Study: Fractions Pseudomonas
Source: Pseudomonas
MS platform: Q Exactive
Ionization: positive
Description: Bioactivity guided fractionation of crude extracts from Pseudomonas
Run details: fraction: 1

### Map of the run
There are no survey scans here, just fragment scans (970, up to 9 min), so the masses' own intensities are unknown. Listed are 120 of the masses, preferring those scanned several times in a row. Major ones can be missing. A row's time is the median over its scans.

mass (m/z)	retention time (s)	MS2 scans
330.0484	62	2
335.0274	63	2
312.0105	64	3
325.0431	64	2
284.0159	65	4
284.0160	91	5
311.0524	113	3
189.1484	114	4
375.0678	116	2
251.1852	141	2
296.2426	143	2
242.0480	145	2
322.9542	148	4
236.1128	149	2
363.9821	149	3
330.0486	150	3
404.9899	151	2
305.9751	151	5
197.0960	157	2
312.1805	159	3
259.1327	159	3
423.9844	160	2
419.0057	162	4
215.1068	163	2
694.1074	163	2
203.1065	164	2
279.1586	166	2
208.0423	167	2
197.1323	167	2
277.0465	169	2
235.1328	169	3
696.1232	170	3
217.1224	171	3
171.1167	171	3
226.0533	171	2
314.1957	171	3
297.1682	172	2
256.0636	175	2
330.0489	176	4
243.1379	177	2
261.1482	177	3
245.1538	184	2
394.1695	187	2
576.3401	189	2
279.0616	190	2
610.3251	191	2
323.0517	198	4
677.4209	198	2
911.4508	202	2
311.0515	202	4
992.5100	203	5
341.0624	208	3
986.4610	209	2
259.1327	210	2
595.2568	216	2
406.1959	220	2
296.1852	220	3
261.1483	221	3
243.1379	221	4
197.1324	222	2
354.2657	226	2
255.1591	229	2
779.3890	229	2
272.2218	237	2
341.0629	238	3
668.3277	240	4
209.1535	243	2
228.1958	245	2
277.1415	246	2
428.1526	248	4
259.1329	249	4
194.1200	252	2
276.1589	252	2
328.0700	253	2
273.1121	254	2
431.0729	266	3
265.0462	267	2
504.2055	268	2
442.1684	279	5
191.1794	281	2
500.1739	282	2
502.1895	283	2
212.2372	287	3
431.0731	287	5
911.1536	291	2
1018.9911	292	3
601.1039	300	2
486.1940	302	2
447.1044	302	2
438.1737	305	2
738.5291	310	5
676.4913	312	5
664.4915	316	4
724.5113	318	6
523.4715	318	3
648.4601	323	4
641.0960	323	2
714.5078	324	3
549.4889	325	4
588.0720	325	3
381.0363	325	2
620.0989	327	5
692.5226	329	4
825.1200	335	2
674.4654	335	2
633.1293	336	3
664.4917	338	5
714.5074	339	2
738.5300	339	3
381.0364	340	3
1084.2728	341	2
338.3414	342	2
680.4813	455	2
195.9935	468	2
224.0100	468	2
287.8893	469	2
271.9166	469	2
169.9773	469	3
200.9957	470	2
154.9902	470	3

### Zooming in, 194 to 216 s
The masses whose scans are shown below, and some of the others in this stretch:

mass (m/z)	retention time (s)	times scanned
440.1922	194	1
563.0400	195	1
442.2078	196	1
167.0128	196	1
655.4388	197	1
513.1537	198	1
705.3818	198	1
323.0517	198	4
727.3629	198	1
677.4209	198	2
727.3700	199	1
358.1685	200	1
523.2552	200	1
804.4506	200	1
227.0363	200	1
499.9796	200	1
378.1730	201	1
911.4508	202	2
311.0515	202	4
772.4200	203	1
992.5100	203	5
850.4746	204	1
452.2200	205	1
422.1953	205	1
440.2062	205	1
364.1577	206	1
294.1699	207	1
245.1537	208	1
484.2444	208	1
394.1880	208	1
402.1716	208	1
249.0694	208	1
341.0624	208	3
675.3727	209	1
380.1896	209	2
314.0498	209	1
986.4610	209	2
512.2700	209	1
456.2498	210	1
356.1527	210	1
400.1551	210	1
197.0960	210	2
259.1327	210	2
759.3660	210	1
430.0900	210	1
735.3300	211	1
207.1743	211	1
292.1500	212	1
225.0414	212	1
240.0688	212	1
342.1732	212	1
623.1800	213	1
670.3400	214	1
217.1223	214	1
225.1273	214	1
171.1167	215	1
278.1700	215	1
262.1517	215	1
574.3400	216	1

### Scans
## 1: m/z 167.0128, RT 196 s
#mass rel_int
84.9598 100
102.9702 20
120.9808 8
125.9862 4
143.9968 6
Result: Likely inorganic or metal-containing ion.

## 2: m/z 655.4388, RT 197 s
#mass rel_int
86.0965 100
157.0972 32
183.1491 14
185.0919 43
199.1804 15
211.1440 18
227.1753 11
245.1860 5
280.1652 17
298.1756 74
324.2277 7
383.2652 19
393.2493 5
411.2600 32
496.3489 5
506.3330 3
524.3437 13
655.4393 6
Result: Likely formula C32H58N6O8 ([M+H]+, ion C32H59N6O8+).

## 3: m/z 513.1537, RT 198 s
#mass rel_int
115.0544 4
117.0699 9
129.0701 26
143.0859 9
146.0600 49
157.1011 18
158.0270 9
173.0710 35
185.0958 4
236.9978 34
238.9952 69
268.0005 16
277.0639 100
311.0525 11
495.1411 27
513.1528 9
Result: Best ion formula, uncertain: C25H26ClN4O6+.

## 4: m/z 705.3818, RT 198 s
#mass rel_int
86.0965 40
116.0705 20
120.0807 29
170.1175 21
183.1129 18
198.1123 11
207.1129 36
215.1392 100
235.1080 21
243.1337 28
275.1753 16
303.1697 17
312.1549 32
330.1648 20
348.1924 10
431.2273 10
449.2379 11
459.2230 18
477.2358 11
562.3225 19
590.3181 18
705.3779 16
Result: Best ion formula, uncertain: C34H53N6O10+.

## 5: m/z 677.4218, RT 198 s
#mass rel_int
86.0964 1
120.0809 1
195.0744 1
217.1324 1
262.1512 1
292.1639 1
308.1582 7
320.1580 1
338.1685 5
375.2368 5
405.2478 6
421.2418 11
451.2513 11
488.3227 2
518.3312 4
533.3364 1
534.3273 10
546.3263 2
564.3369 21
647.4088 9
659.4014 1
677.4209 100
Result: Appears at about the same time as scan 2, and the two masses fit one molecule, C32H58N6O8, as [M+H]+ there and [M+Na]+ here. So this ion is probably C32H58N6NaO8+.

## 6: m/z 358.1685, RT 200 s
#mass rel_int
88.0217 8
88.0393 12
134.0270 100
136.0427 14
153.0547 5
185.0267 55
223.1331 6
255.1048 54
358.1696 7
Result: Likely formula C17H27NO5S ([M+H]+, ion C17H28NO5S+).

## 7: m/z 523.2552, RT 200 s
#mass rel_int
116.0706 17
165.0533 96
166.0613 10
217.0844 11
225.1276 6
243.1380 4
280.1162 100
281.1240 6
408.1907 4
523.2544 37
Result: By mass alone: 116.0706 C5H10NO2+. Formula candidates: C28H35N4O6+ 0.09.

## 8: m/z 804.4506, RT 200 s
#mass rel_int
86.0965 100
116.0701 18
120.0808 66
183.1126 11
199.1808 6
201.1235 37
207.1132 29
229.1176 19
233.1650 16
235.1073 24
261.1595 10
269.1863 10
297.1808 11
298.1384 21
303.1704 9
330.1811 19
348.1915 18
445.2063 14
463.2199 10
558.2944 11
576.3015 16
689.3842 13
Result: By mass alone: 120.0808 C8H10N+, 116.0701 C5H10NO2+, 86.0965 C5H12N+. Possible markers: 120.0808 (phenylalanine immonium), 86.0965 (leucine or isoleucine immonium).

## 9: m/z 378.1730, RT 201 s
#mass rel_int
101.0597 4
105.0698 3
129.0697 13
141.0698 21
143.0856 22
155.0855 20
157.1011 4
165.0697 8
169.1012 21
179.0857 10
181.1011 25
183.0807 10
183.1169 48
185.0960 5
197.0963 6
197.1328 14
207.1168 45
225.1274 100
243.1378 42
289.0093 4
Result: Assigned ions: 243.1378 C16H19O2+, 225.1274 C16H17O+, 207.1168 C16H15+, 183.1169 C14H15+, 181.1011 C14H13+, 143.0856 C11H11+. Best ion formula, uncertain: C20H28NO4S+.

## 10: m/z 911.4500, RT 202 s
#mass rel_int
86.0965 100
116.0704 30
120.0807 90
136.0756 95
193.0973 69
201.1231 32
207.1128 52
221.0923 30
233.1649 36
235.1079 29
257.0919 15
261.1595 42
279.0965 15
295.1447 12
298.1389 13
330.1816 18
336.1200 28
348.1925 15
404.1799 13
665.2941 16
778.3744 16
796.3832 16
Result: Assigned product ions: 136.0756 C8H10NO+, 86.0965 C5H12N+. Likely formula C44H62N8O13 ([M+H]+, ion C44H63N8O13+).

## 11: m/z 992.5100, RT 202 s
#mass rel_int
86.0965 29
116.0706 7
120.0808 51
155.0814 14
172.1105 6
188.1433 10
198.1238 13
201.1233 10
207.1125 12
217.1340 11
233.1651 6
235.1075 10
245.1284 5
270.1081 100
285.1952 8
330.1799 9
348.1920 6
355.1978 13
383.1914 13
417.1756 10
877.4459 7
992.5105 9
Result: By mass alone: 155.0814 C7H11N2O2+, 120.0808 C8H10N+, 116.0706 C5H10NO2+, 86.0965 C5H12N+. Possible markers: 120.0808 (phenylalanine immonium), 86.0965 (leucine or isoleucine immonium).

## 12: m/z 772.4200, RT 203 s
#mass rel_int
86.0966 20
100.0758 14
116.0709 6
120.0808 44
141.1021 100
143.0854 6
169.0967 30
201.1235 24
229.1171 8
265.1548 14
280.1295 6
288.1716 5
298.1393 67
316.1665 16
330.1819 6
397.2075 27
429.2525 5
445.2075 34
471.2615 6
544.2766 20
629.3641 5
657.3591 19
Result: By mass alone: 141.1021 C7H13N2O+, 120.0808 C8H10N+, 116.0709 C5H10NO2+, 100.0758 C5H10NO+, 86.0966 C5H12N+. Possible markers: 120.0808 (phenylalanine immonium), 86.0966 (leucine or isoleucine immonium).

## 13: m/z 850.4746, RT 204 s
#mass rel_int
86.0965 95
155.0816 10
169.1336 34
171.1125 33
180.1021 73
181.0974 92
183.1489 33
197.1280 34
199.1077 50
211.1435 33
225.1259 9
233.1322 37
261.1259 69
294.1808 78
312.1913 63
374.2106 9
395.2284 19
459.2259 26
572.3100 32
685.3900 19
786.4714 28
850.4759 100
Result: By mass alone: 169.1336 C9H17N2O+, 155.0816 C7H11N2O2+, 86.0965 C5H12N+. Possible markers: 86.0965 (leucine or isoleucine immonium).

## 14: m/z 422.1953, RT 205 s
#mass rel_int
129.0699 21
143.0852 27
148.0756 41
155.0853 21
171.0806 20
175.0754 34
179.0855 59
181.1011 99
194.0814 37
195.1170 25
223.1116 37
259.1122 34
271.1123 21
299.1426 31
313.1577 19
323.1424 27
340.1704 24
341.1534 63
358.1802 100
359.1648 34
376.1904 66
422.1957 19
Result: Neutral losses: CH2O2 to 376.1904, CH2O2 + H2O to 358.1802. Best ion formula, uncertain: C25H28NO5+. This ion alone may not settle the call.

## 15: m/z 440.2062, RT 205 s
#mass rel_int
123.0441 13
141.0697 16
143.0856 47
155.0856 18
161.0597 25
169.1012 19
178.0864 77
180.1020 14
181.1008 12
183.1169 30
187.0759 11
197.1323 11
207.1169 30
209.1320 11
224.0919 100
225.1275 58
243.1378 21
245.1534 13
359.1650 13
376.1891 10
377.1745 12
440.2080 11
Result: Neutral losses: CH2O2 + H2O to 376.1891. Fragments: 225.1275 C16H17O+, 224.0919 C11H14NO4+, 178.0864 C10H12NO2+. Best ion formula, uncertain: C25H30NO6+.

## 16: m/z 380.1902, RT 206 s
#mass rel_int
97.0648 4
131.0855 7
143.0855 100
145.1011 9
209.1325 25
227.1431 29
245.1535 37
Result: Best ion formula, uncertain: C20H30NO4S+.

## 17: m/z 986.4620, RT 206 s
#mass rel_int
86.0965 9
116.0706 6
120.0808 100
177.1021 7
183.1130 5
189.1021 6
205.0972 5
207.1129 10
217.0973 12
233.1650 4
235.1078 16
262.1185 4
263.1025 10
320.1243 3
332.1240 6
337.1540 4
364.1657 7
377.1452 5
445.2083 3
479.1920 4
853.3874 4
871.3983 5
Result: By mass alone: 120.0808 C8H10N+, 116.0706 C5H10NO2+, 86.0965 C5H12N+. Possible markers: 120.0808 (phenylalanine immonium).

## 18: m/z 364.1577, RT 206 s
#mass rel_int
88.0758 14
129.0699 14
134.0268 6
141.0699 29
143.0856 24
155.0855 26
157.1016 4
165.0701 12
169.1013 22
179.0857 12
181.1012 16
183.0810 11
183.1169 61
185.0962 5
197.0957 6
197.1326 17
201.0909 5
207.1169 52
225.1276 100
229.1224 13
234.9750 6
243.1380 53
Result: Assigned ions: 225.1276 C16H17O+, 183.1169 C14H15+. Likely formula C19H25NO4S ([M+H]+, ion C19H26NO4S+).

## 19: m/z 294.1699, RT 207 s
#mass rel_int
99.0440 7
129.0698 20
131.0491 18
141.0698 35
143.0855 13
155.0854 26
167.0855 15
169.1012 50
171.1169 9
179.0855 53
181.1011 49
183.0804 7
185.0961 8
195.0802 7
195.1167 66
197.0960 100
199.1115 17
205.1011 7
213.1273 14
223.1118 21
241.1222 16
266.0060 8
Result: Fragment formulas: 197.0960 C14H13O+, 195.1167 C15H15+. Likely formula C16H20O4 ([M+NH4]+, ion C16H24NO4+).

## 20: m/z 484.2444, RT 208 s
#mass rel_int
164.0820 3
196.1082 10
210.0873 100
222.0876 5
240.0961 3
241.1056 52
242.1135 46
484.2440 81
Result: Formula candidates: C26H34N3O6+ 0.60. Top candidate: [M+H]+ of C26H33N3O6.

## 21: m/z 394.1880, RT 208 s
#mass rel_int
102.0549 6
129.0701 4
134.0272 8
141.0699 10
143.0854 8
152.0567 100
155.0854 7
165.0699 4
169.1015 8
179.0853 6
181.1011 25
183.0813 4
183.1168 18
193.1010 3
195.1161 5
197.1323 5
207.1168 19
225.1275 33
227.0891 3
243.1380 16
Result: By mass alone: 169.1015 C13H13+, 155.0854 C12H11+, 143.0854 C11H11+, 141.0699 C11H9+, 102.0549 C4H8NO2+.

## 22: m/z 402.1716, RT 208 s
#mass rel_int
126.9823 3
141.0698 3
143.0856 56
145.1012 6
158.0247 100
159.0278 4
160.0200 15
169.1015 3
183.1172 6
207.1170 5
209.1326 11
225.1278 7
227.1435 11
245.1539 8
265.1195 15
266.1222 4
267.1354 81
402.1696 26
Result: By mass alone: 145.1012 C11H13+, 143.0856 C11H11+.

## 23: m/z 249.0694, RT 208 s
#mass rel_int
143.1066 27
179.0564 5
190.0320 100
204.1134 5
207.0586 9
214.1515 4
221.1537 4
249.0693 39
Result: Likely formula C12H12N2O2S ([M+H]+, ion C12H13N2O2S+).

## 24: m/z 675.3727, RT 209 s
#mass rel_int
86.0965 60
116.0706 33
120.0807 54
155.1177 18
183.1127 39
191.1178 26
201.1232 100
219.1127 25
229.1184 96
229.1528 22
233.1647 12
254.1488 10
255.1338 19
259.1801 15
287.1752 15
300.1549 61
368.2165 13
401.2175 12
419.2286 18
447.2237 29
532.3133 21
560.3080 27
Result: By mass alone: 155.1177 C8H15N2O+, 120.0807 C8H10N+, 116.0706 C5H10NO2+, 86.0965 C5H12N+. Possible markers: 120.0807 (phenylalanine immonium), 86.0965 (leucine or isoleucine immonium).

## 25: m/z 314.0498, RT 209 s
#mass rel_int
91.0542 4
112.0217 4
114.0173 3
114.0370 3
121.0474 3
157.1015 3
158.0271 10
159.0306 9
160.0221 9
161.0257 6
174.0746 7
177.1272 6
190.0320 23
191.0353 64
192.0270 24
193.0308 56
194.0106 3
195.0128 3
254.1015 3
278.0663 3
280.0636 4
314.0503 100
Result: By mass alone: 91.0542 C7H7+.

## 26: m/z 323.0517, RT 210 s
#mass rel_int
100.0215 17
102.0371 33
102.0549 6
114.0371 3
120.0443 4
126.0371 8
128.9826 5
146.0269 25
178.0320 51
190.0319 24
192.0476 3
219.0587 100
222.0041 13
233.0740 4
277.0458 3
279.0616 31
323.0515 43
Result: Fragment formulas: 279.0616 C13H15N2OS2+, 219.0587 C11H11N2OS+, 190.0319 C10H8NOS+, 178.0320 C9H8NOS+, 146.0269 C5H8NO2S+, 102.0371 C4H8NS+. Ion formula C14H15N2O3S2+; adduct and structure open.

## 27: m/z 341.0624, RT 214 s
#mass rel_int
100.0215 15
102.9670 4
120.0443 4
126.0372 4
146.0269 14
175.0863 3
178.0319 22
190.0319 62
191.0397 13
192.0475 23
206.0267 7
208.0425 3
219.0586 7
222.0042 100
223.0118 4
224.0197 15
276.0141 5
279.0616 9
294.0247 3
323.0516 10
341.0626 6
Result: Likely formula C14H16N2O4S2 ([M+H]+, ion C14H17N2O4S2+).

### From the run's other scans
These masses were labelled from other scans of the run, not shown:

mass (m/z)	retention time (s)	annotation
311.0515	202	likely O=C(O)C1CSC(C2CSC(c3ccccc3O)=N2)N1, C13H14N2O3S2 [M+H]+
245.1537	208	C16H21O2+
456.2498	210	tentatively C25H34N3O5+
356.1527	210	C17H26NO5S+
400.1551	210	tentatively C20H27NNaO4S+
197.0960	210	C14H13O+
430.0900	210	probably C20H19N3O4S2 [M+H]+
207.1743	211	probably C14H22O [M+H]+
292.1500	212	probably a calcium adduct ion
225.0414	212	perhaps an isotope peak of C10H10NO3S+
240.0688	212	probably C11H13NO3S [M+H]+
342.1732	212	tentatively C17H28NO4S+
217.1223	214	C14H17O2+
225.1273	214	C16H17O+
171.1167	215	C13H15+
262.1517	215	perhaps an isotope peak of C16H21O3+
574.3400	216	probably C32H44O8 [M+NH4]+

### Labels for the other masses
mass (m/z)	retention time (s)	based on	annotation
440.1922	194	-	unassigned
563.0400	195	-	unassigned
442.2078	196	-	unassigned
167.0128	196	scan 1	probably an inorganic or metal-containing ion
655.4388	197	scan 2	probably C32H58N6O8 [M+H]+
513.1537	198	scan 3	tentatively C25H26ClN4O6+
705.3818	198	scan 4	tentatively C34H53N6O10+
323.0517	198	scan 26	C14H15N2O3S2+
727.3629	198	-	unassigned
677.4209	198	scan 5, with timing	probably [M+Na]+ of the molecule that gives 655.4388 (C32H58N6O8)
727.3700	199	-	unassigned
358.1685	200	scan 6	probably C17H27NO5S [M+H]+
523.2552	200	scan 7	unassigned
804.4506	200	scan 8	unassigned
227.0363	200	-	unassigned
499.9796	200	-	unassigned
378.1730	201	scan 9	tentatively C20H28NO4S+
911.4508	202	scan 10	probably C44H62N8O13 [M+H]+
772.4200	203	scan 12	unassigned
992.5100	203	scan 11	unassigned
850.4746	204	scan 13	unassigned
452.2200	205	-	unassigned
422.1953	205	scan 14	tentatively C25H28NO5+
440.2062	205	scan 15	tentatively C25H30NO6+
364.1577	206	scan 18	probably C19H25NO4S [M+H]+
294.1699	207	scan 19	probably C16H20O4 [M+NH4]+
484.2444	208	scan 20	unassigned
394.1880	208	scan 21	unassigned
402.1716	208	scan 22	unassigned
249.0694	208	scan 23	probably C12H12N2O2S [M+H]+
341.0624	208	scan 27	probably C14H16N2O4S2 [M+H]+
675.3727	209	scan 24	unassigned
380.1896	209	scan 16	tentatively C20H30NO4S+
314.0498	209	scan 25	unassigned
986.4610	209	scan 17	unassigned
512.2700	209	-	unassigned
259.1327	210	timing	probably [M+H-H2O]+ of the molecule that gives 294.1699 (C16H20O4)
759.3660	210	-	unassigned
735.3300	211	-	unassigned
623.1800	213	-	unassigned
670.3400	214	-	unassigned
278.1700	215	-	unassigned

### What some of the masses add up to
- At 197 s, 2 masses probably come from one molecule, C32H58N6O8: 655.4388 [M+H]+ and 677.4209 [M+Na]+.
- At 207 s, 2 masses probably come from one molecule, C16H20O4: 294.1699 [M+NH4]+ and 259.1327 [M+H-H2O]+.